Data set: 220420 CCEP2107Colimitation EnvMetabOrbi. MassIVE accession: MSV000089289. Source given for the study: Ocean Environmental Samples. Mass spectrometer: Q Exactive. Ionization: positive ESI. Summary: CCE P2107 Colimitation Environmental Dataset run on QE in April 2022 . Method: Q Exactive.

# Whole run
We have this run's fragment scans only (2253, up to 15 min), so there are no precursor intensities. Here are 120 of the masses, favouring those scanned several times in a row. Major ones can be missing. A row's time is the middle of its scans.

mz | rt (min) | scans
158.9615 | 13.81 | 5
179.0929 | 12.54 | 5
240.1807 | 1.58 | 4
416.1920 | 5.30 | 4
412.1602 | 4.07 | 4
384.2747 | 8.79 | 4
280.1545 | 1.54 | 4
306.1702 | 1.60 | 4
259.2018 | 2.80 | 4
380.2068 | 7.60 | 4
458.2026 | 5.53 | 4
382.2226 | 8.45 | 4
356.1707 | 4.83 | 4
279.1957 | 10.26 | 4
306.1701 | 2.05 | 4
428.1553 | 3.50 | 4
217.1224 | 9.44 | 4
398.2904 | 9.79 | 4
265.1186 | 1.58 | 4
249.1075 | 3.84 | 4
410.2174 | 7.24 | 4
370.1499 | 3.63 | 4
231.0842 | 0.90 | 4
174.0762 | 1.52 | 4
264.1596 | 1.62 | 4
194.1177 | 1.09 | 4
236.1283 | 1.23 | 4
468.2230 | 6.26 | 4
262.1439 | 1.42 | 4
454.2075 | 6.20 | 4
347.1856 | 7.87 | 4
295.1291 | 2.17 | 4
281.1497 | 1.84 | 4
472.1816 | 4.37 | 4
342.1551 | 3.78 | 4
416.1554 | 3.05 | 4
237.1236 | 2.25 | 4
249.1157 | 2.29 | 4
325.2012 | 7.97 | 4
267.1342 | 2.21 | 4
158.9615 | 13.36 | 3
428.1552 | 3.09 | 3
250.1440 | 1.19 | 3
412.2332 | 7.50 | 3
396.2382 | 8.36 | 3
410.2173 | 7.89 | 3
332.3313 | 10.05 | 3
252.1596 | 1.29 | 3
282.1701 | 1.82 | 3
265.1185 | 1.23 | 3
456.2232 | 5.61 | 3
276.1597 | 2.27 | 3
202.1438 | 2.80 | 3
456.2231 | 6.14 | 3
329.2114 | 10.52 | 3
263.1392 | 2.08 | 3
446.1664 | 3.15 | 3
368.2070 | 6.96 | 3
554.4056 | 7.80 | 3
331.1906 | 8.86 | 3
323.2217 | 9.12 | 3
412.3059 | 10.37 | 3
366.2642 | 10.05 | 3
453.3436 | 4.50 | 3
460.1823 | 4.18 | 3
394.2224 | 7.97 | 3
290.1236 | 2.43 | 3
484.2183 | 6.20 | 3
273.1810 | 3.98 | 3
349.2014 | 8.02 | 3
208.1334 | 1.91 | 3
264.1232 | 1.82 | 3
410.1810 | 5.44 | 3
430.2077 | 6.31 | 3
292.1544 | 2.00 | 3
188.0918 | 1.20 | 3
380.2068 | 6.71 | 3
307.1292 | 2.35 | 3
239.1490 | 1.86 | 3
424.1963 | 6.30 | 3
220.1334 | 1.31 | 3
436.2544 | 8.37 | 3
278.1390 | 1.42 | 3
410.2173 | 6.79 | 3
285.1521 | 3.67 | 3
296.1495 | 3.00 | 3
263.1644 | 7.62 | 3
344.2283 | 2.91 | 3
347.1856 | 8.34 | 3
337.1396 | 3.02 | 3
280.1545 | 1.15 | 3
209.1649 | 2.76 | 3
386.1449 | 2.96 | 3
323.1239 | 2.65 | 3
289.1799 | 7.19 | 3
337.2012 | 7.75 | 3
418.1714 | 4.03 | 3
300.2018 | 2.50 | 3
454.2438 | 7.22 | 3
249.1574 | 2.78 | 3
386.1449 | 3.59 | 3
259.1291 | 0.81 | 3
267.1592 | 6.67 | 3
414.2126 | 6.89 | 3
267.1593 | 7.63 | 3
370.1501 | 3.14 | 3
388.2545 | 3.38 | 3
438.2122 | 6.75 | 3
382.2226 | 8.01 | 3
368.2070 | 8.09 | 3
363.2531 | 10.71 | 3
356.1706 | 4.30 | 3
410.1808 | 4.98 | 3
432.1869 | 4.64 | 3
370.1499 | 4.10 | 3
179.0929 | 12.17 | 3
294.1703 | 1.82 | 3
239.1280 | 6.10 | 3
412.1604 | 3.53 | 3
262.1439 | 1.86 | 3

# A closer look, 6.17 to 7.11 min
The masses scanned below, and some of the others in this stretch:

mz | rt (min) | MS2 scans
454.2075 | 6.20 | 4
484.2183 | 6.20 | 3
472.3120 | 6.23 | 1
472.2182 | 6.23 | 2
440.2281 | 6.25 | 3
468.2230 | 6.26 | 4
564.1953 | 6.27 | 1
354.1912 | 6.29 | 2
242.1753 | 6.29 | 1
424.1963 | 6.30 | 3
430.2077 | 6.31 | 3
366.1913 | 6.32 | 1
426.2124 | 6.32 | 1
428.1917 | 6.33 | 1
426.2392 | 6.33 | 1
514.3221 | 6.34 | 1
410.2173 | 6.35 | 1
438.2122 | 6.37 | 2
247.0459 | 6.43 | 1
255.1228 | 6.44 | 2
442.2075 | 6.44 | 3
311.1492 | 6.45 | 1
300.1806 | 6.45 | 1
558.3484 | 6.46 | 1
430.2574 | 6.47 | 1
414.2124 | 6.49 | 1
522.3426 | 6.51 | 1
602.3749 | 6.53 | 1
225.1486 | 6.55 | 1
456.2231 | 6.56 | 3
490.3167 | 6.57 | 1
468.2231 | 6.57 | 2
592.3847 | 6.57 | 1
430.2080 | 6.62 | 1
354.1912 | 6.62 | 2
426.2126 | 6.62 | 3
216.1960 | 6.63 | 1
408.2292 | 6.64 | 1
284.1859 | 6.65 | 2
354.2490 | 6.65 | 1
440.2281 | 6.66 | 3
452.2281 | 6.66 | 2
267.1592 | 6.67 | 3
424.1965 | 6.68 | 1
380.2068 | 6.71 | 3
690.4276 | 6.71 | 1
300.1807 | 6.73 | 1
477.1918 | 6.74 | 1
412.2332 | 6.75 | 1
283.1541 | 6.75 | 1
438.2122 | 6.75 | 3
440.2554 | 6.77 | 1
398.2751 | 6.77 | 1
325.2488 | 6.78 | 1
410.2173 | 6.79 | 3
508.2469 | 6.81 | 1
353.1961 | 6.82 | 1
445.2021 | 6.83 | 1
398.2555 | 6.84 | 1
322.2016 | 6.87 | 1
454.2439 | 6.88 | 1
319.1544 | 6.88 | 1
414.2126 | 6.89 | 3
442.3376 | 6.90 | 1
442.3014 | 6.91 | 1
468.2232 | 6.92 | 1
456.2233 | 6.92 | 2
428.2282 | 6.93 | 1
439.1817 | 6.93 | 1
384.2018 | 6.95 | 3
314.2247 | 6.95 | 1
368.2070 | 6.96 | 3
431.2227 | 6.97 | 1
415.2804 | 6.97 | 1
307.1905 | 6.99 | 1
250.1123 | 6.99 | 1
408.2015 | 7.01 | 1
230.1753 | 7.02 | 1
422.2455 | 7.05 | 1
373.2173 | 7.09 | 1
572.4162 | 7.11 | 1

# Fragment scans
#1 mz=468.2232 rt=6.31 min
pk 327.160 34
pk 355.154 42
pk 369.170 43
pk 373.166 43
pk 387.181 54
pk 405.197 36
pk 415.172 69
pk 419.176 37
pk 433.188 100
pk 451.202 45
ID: C23H34NO9+; most likely C23H30O9 as [M+NH4]+. No structure assigned.
Fragment ions:
- 327.160 C20H23O4+
- 355.154 C21H23O5+
- 369.170 C22H25O5+
- 373.166 C21H25O6+
- 387.181 C22H27O6+

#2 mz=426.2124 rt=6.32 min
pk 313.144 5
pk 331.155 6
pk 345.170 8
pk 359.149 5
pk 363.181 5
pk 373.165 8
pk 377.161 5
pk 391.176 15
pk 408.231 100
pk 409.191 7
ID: C21H32NO8+; most likely C21H28O8 as [M+NH4]+. No structure assigned. Much of the strong signal is not assigned to this ion.

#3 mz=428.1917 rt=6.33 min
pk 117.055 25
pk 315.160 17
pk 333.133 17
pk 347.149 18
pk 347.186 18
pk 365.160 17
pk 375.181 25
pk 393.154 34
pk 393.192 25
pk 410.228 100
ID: C20H30NO9+; most likely C20H26O9 as [M+NH4]+. No structure assigned.
Fragment ions:
- 117.055 C5H9O3+
- 315.160 C19H23O4+
- 333.133 C18H21O6+
- 347.149 C19H23O6+
- 365.160 C19H25O7+ (CH5NO2 lost)
- 393.154 C20H25O8+ (H2O + NH3 lost)

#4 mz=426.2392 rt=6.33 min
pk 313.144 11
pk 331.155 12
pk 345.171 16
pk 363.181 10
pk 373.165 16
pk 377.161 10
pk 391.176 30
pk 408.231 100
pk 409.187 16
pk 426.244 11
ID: No confident match or formula.

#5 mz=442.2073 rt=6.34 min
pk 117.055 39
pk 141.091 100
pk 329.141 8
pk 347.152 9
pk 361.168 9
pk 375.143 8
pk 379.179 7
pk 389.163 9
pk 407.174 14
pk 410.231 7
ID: C21H32NO9+; most likely C21H28O9 as [M+NH4]+. No structure assigned. This scan alone may not settle the call.
Fragment ions:
- 117.055 C5H9O3+
- 141.091 C8H13O2+
- 375.143 C20H23O7+

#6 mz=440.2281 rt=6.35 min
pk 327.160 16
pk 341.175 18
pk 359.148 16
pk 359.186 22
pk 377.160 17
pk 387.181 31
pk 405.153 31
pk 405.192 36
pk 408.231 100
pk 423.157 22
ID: C22H34NO8+; most likely C22H30O8 as [M+NH4]+. No structure assigned.
Fragment ions:
- 327.160 C20H23O4+
- 341.175 C21H25O4+
- 359.148 C20H23O6+
- 359.186 C21H27O5+
- 377.160 C20H25O7+
- 387.181 C22H27O6+ (2 H2O + NH3 lost)
- 405.192 C22H29O7+ (H2O + NH3 lost)

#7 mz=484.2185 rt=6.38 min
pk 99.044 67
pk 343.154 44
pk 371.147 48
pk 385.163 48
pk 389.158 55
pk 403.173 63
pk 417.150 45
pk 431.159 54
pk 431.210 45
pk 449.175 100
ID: Ion formula C23H34NO10+; adduct and structure open.
Fragment ions:
- 99.044 C5H7O2+
- 343.154 C20H23O5+

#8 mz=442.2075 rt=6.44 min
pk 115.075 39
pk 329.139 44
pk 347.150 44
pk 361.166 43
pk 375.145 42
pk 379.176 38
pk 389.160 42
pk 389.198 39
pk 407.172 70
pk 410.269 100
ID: Ion formula C21H32NO9+; adduct and structure open.
Fragment ions:
- 115.075 C6H11O2+
- 329.139 C19H21O5+
- 361.166 C20H25O6+
- 375.145 C20H23O7+
- 379.176 C20H27O7+ (CH5NO2 lost)
- 389.160 C21H25O7+ (2 H2O + NH3 lost)

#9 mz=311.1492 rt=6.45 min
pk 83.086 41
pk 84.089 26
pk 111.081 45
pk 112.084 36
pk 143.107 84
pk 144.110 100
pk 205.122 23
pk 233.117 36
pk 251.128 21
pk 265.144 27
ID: C16H23O6+; most likely C16H22O6 as [M+H]+. No structure assigned.
Fragment ions:
- 83.086 C6H11+
- 111.081 C7H11O+
- 143.107 C8H15O2+
- 205.122 C13H17O2+
- 233.117 C14H17O3+ (C2H6O3 lost)
- 251.128 C14H19O4+ (C2H4O2 lost)
- 265.144 C15H21O4+ (CH2O2 lost)

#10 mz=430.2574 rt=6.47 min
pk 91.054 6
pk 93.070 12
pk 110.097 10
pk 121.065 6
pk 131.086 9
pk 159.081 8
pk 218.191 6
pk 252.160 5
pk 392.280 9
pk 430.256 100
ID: By mass alone: 131.086 C10H11+, 121.065 C8H9O+, 110.097 C7H12N+, 93.070 C7H9+, 91.054 C7H7+.

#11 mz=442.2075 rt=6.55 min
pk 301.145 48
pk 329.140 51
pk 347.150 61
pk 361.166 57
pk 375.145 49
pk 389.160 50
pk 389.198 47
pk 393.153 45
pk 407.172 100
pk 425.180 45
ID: C21H32NO9+; most likely C21H28O9 as [M+NH4]+. No structure assigned.

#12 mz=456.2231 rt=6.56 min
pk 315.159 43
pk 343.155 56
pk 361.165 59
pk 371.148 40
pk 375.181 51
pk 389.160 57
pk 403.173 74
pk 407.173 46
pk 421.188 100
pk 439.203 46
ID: C22H34NO9+; most likely C22H30O9 as [M+NH4]+. No structure assigned. This scan alone may not settle the call.
Fragment ions:
- 315.159 C19H23O4+
- 343.155 C20H23O5+
- 361.165 C20H25O6+
- 375.181 C21H27O6+
- 389.160 C21H25O7+

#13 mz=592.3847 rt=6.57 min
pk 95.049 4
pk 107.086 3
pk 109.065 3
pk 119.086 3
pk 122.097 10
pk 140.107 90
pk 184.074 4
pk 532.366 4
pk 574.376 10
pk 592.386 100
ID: C33H54NO8+; most likely C33H53NO8 as [M+H]+. No structure assigned. This scan alone may not settle the call.
Fragment ions:
- 95.049 C6H7O+
- 122.097 C8H12N+
- 140.107 C8H14NO+
- 592.386 C33H54NO8+ precursor

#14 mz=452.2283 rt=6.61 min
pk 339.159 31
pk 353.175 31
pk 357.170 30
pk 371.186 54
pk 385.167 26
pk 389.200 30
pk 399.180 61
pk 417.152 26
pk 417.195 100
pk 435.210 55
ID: Ion formula C23H34NO8+; adduct and structure open.
Fragment ions:
- 339.159 C21H23O4+
- 353.175 C22H25O4+
- 357.170 C21H25O5+
- 371.186 C22H27O5+
- 399.180 C23H27O6+ (2 H2O + NH3 lost)

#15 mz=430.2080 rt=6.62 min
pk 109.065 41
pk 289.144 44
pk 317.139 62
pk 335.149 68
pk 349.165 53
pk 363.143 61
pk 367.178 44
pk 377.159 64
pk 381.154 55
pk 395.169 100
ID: C20H32NO9+; most likely C20H28O9 as [M+NH4]+. No structure assigned.
Fragment ions:
- 109.065 C7H9O+
- 289.144 C17H21O4+
- 317.139 C18H21O5+
- 335.149 C18H23O6+
- 349.165 C19H25O6+
- 363.143 C19H23O7+
- 377.159 C20H25O7+ (2 H2O + NH3 lost)
- 381.154 C19H25O8+

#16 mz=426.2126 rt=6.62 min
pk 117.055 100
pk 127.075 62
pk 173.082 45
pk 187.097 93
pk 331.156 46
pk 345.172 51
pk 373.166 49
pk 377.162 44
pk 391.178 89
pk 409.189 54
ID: C21H32NO8+; most likely C21H28O8 as [M+NH4]+. No structure assigned.

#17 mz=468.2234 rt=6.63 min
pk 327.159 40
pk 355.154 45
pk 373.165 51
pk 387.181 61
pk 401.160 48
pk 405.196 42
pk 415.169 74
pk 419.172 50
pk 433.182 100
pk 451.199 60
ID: C23H34NO9+; most likely C23H30O9 as [M+NH4]+. No structure assigned.
Fragment ions:
- 327.159 C20H23O4+
- 355.154 C21H23O5+
- 373.165 C21H25O6+
- 387.181 C22H27O6+
- 401.160 C22H25O7+
- 419.172 C22H27O8+

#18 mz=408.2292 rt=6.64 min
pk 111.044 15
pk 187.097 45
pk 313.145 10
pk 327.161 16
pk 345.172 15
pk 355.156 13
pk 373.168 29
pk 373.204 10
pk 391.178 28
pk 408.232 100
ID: By mass alone: 111.044 C6H7O2+.

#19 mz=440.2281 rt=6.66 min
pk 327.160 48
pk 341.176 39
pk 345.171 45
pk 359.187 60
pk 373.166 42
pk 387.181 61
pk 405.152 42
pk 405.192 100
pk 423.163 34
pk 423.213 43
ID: C22H34NO8+; most likely C22H30O8 as [M+NH4]+. No structure assigned.
Fragment ions:
- 327.160 C20H23O4+
- 341.176 C21H25O4+
- 345.171 C20H25O5+
- 359.187 C21H27O5+
- 387.181 C22H27O6+ (2 H2O + NH3 lost)

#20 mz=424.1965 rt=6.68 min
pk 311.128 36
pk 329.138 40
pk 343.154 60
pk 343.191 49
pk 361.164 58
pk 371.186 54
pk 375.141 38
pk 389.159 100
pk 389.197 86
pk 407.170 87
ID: C21H30NO8+; most likely C21H26O8 as [M+NH4]+. No structure assigned.
Fragment ions:
- 311.128 C19H19O4+
- 329.138 C19H21O5+
- 343.154 C20H23O5+
- 361.164 C20H25O6+ (CH5NO2 lost)
- 407.170 C21H27O8+ (NH3 lost)

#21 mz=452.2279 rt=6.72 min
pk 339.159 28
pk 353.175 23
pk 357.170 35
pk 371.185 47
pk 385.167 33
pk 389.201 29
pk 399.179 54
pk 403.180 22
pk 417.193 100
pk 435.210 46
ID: C23H34NO8+; most likely C23H30O8 as [M+NH4]+. No structure assigned.
Fragment ions:
- 339.159 C21H23O4+
- 353.175 C22H25O4+
- 357.170 C21H25O5+
- 371.185 C22H27O5+

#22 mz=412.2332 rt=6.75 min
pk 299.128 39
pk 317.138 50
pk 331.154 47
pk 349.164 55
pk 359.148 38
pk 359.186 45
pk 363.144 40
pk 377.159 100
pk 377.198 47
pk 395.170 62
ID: C21H34NO7+; most likely C21H30O7 as [M+NH4]+. No structure assigned.
Fragment ions:
- 299.128 C18H19O4+
- 317.138 C18H21O5+
- 331.154 C19H23O5+
- 349.164 C19H25O6+
- 359.186 C21H27O5+ (2 H2O + NH3 lost)

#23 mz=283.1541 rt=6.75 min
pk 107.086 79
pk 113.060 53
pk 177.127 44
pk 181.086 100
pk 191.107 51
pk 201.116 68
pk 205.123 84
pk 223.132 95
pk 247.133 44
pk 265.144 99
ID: Ion formula C15H23O5+; adduct and structure open. This scan alone may not settle the call.
Fragment ions:
- 107.086 C8H11+
- 113.060 C6H9O2+
- 177.127 C12H17O+
- 181.086 C10H13O3+
- 191.107 C12H15O2+ (C3H8O3 lost)
- 205.123 C13H17O2+ (C2H6O3 lost)
- 223.132 C13H19O3+ (C2H4O2 lost)
- 247.133 C15H19O3+ (2 H2O lost)
- 265.144 C15H21O4+ (H2O lost)

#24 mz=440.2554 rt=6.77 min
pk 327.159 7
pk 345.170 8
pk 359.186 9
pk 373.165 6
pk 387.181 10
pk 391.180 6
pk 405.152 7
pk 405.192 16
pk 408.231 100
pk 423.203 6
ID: No annotation.

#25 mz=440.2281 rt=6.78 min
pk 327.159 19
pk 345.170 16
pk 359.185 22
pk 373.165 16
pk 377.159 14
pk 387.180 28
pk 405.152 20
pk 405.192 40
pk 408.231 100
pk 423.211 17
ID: C22H34NO8+; most likely C22H30O8 as [M+NH4]+. No structure assigned.
Fragment ions:
- 327.159 C20H23O4+
- 345.170 C20H25O5+
- 359.185 C21H27O5+
- 373.165 C21H25O6+
- 387.180 C22H27O6+ (2 H2O + NH3 lost)
- 405.192 C22H29O7+ (H2O + NH3 lost)

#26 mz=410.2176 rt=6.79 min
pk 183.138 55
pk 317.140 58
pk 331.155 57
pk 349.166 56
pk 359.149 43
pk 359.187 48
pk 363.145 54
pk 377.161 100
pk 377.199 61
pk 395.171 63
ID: C21H32NO7+; most likely C21H28O7 as [M+NH4]+. No structure assigned. This scan alone may not settle the call.
Fragment ions:
- 183.138 C11H19O2+
- 317.140 C18H21O5+
- 331.155 C19H23O5+
- 349.166 C19H25O6+ (C2H7NO lost)

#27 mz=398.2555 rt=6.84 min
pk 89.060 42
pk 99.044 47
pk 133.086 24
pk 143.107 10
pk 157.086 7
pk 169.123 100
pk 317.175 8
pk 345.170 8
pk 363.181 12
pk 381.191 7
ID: By mass alone: 169.123 C10H17O2+, 157.086 C8H13O3+, 143.107 C8H15O2+, 99.044 C5H7O2+, 89.060 C4H9O2+.

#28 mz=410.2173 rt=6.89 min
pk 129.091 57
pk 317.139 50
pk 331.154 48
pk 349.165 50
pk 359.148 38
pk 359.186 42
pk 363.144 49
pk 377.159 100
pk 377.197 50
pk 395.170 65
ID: C21H32NO7+; most likely C21H28O7 as [M+NH4]+. No structure assigned. This scan alone may not settle the call.
Fragment ions:
- 129.091 C7H13O2+
- 317.139 C18H21O5+
- 331.154 C19H23O5+
- 349.165 C19H25O6+ (C2H7NO lost)

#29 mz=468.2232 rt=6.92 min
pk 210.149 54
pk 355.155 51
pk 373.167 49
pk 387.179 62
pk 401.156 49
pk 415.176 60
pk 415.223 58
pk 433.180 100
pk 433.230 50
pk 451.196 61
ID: Ion formula C23H34NO9+; adduct and structure open.
Fragment ions:
- 210.149 C12H20NO2+
- 355.155 C21H23O5+
- 415.176 C23H27O7+ (2 H2O + NH3 lost)
- 451.196 C23H31O9+ (NH3 lost)

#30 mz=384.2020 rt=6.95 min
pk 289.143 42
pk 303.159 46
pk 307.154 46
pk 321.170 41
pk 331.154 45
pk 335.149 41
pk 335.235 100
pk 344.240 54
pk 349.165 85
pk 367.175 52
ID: C19H30NO7+; most likely C19H26O7 as [M+NH4]+. No structure assigned.
Fragment ions:
- 289.143 C17H21O4+
- 303.159 C18H23O4+
- 307.154 C17H23O5+ (C2H7NO2 lost)
- 321.170 C18H25O5+ (CH5NO2 lost)
- 331.154 C19H23O5+ (2 H2O + NH3 lost)
- 335.149 C18H23O6+
- 349.165 C19H25O6+ (H2O + NH3 lost)
- 367.175 C19H27O7+ (NH3 lost)

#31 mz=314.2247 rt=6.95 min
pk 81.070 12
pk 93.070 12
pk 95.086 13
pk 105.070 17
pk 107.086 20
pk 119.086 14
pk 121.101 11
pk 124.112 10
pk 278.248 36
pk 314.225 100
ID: Losses from the precursor: HCl to 278.248. By mass alone: 124.112 C8H14N+, 121.101 C9H13+, 119.086 C9H11+, 107.086 C8H11+, 105.070 C8H9+, 95.086 C7H11+, 93.070 C7H9+, 81.070 C6H9+.

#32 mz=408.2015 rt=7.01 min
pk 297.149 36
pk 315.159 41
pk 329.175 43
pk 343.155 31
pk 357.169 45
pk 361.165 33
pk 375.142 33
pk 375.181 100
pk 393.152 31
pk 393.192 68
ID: Reads as metal adduct ion.

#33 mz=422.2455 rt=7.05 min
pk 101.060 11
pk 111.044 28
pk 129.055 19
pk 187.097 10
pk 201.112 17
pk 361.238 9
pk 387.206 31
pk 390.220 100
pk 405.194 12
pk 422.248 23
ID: Losses from the precursor: CH4O to 390.220. By mass alone: 129.055 C6H9O3+, 111.044 C6H7O2+, 101.060 C5H9O2+.

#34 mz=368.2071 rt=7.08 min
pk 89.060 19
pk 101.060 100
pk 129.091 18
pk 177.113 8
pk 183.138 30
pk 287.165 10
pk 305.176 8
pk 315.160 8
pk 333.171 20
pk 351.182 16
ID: C19H30NO6+; most likely C19H26O6 as [M+NH4]+. No structure assigned.
Fragment ions:
- 89.060 C4H9O2+
- 101.060 C5H9O2+
- 129.091 C7H13O2+
- 177.113 C8H17O4+
- 183.138 C11H19O2+
- 287.165 C18H23O3+

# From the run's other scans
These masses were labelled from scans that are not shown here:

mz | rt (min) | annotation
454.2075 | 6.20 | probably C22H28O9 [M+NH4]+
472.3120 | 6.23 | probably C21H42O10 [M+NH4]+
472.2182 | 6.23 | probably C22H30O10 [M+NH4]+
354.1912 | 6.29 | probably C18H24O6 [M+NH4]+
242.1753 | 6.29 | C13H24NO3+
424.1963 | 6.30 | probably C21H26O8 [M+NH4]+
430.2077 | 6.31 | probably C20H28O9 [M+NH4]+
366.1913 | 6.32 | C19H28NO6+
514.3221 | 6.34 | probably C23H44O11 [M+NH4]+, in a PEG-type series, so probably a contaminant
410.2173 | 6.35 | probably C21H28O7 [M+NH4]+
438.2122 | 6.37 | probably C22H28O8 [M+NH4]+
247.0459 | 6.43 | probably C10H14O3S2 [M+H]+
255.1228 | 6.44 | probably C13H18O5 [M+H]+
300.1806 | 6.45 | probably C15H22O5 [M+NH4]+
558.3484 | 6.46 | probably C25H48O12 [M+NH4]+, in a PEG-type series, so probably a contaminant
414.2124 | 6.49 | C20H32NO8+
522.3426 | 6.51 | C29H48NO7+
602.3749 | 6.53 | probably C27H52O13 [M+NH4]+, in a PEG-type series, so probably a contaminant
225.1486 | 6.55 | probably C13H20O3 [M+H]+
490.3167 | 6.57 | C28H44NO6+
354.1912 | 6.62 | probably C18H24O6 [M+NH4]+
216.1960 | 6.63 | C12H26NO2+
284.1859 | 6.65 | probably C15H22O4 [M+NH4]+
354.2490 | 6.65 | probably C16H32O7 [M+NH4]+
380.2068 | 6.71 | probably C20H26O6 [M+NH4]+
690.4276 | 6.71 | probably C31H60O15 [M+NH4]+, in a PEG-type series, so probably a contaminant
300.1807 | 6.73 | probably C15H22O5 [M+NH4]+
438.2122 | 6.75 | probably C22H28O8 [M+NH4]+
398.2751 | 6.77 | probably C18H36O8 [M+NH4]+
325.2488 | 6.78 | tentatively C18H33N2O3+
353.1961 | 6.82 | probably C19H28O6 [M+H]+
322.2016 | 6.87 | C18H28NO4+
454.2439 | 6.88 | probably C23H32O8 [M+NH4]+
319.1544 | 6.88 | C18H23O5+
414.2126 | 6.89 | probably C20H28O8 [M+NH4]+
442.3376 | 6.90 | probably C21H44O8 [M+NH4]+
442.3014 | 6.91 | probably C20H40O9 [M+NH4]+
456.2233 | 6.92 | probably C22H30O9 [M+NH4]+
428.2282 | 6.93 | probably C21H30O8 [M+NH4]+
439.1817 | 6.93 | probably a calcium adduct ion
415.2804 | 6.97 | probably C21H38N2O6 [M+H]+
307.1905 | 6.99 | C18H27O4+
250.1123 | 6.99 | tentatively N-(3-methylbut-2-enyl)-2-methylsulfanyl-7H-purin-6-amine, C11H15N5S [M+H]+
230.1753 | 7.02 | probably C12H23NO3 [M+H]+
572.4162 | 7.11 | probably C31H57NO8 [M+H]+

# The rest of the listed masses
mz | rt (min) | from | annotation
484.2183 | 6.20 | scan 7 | C23H34NO10+
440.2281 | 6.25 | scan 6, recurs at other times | probably C22H30O8 [M+NH4]+ (perhaps background, or a peak's tail)
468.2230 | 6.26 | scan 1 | probably C23H30O9 [M+NH4]+
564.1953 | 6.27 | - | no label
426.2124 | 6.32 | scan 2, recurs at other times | probably C21H28O8 [M+NH4]+ (the spectrum may be mixed) (perhaps background, or a peak's tail)
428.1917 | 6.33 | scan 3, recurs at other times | probably C20H26O9 [M+NH4]+ (perhaps background, or a peak's tail)
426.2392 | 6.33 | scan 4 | no label
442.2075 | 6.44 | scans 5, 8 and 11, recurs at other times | probably C21H28O9 [M+NH4]+ (perhaps background, or a peak's tail)
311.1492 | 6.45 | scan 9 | probably C16H22O6 [M+H]+
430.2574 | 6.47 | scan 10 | no label
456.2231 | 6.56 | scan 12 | probably C22H30O9 [M+NH4]+
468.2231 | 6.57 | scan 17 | probably C23H30O9 [M+NH4]+
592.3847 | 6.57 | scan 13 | probably C33H53NO8 [M+H]+
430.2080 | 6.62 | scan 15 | probably C20H28O9 [M+NH4]+
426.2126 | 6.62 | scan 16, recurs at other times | probably C21H28O8 [M+NH4]+ (perhaps background, or a peak's tail)
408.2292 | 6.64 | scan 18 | no label
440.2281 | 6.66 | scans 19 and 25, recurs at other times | probably C22H30O8 [M+NH4]+ (perhaps background, or a peak's tail)
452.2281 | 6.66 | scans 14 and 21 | probably C23H30O8 [M+NH4]+
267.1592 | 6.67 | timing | probably [M+H]+ of the molecule that gives 284.1859 (C15H22O4)
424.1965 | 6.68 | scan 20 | probably C21H26O8 [M+NH4]+
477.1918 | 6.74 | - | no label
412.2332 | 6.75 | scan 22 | probably C21H30O7 [M+NH4]+
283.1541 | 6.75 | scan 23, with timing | probably [M+H]+ of the molecule that gives 300.1807 (C15H22O5)
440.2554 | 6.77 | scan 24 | no label
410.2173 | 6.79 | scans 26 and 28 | probably C21H28O7 [M+NH4]+
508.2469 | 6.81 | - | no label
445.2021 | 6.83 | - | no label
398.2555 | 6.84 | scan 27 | no label
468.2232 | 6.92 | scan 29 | C23H34NO9+
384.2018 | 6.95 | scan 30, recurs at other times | probably C19H26O7 [M+NH4]+ (perhaps background, or a peak's tail)
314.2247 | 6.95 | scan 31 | no label
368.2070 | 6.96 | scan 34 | probably C19H26O6 [M+NH4]+
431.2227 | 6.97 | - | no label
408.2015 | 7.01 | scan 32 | probably a metal adduct ion
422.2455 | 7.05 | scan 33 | no label
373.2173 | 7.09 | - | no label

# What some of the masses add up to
- At 6.65 min, 2 masses probably come from one molecule, C15H22O4: 284.1859 [M+NH4]+ and 267.1592 [M+H]+.
- At 6.73 min, 2 masses probably come from one molecule, C15H22O5: 300.1807 [M+NH4]+ and 283.1541 [M+H]+.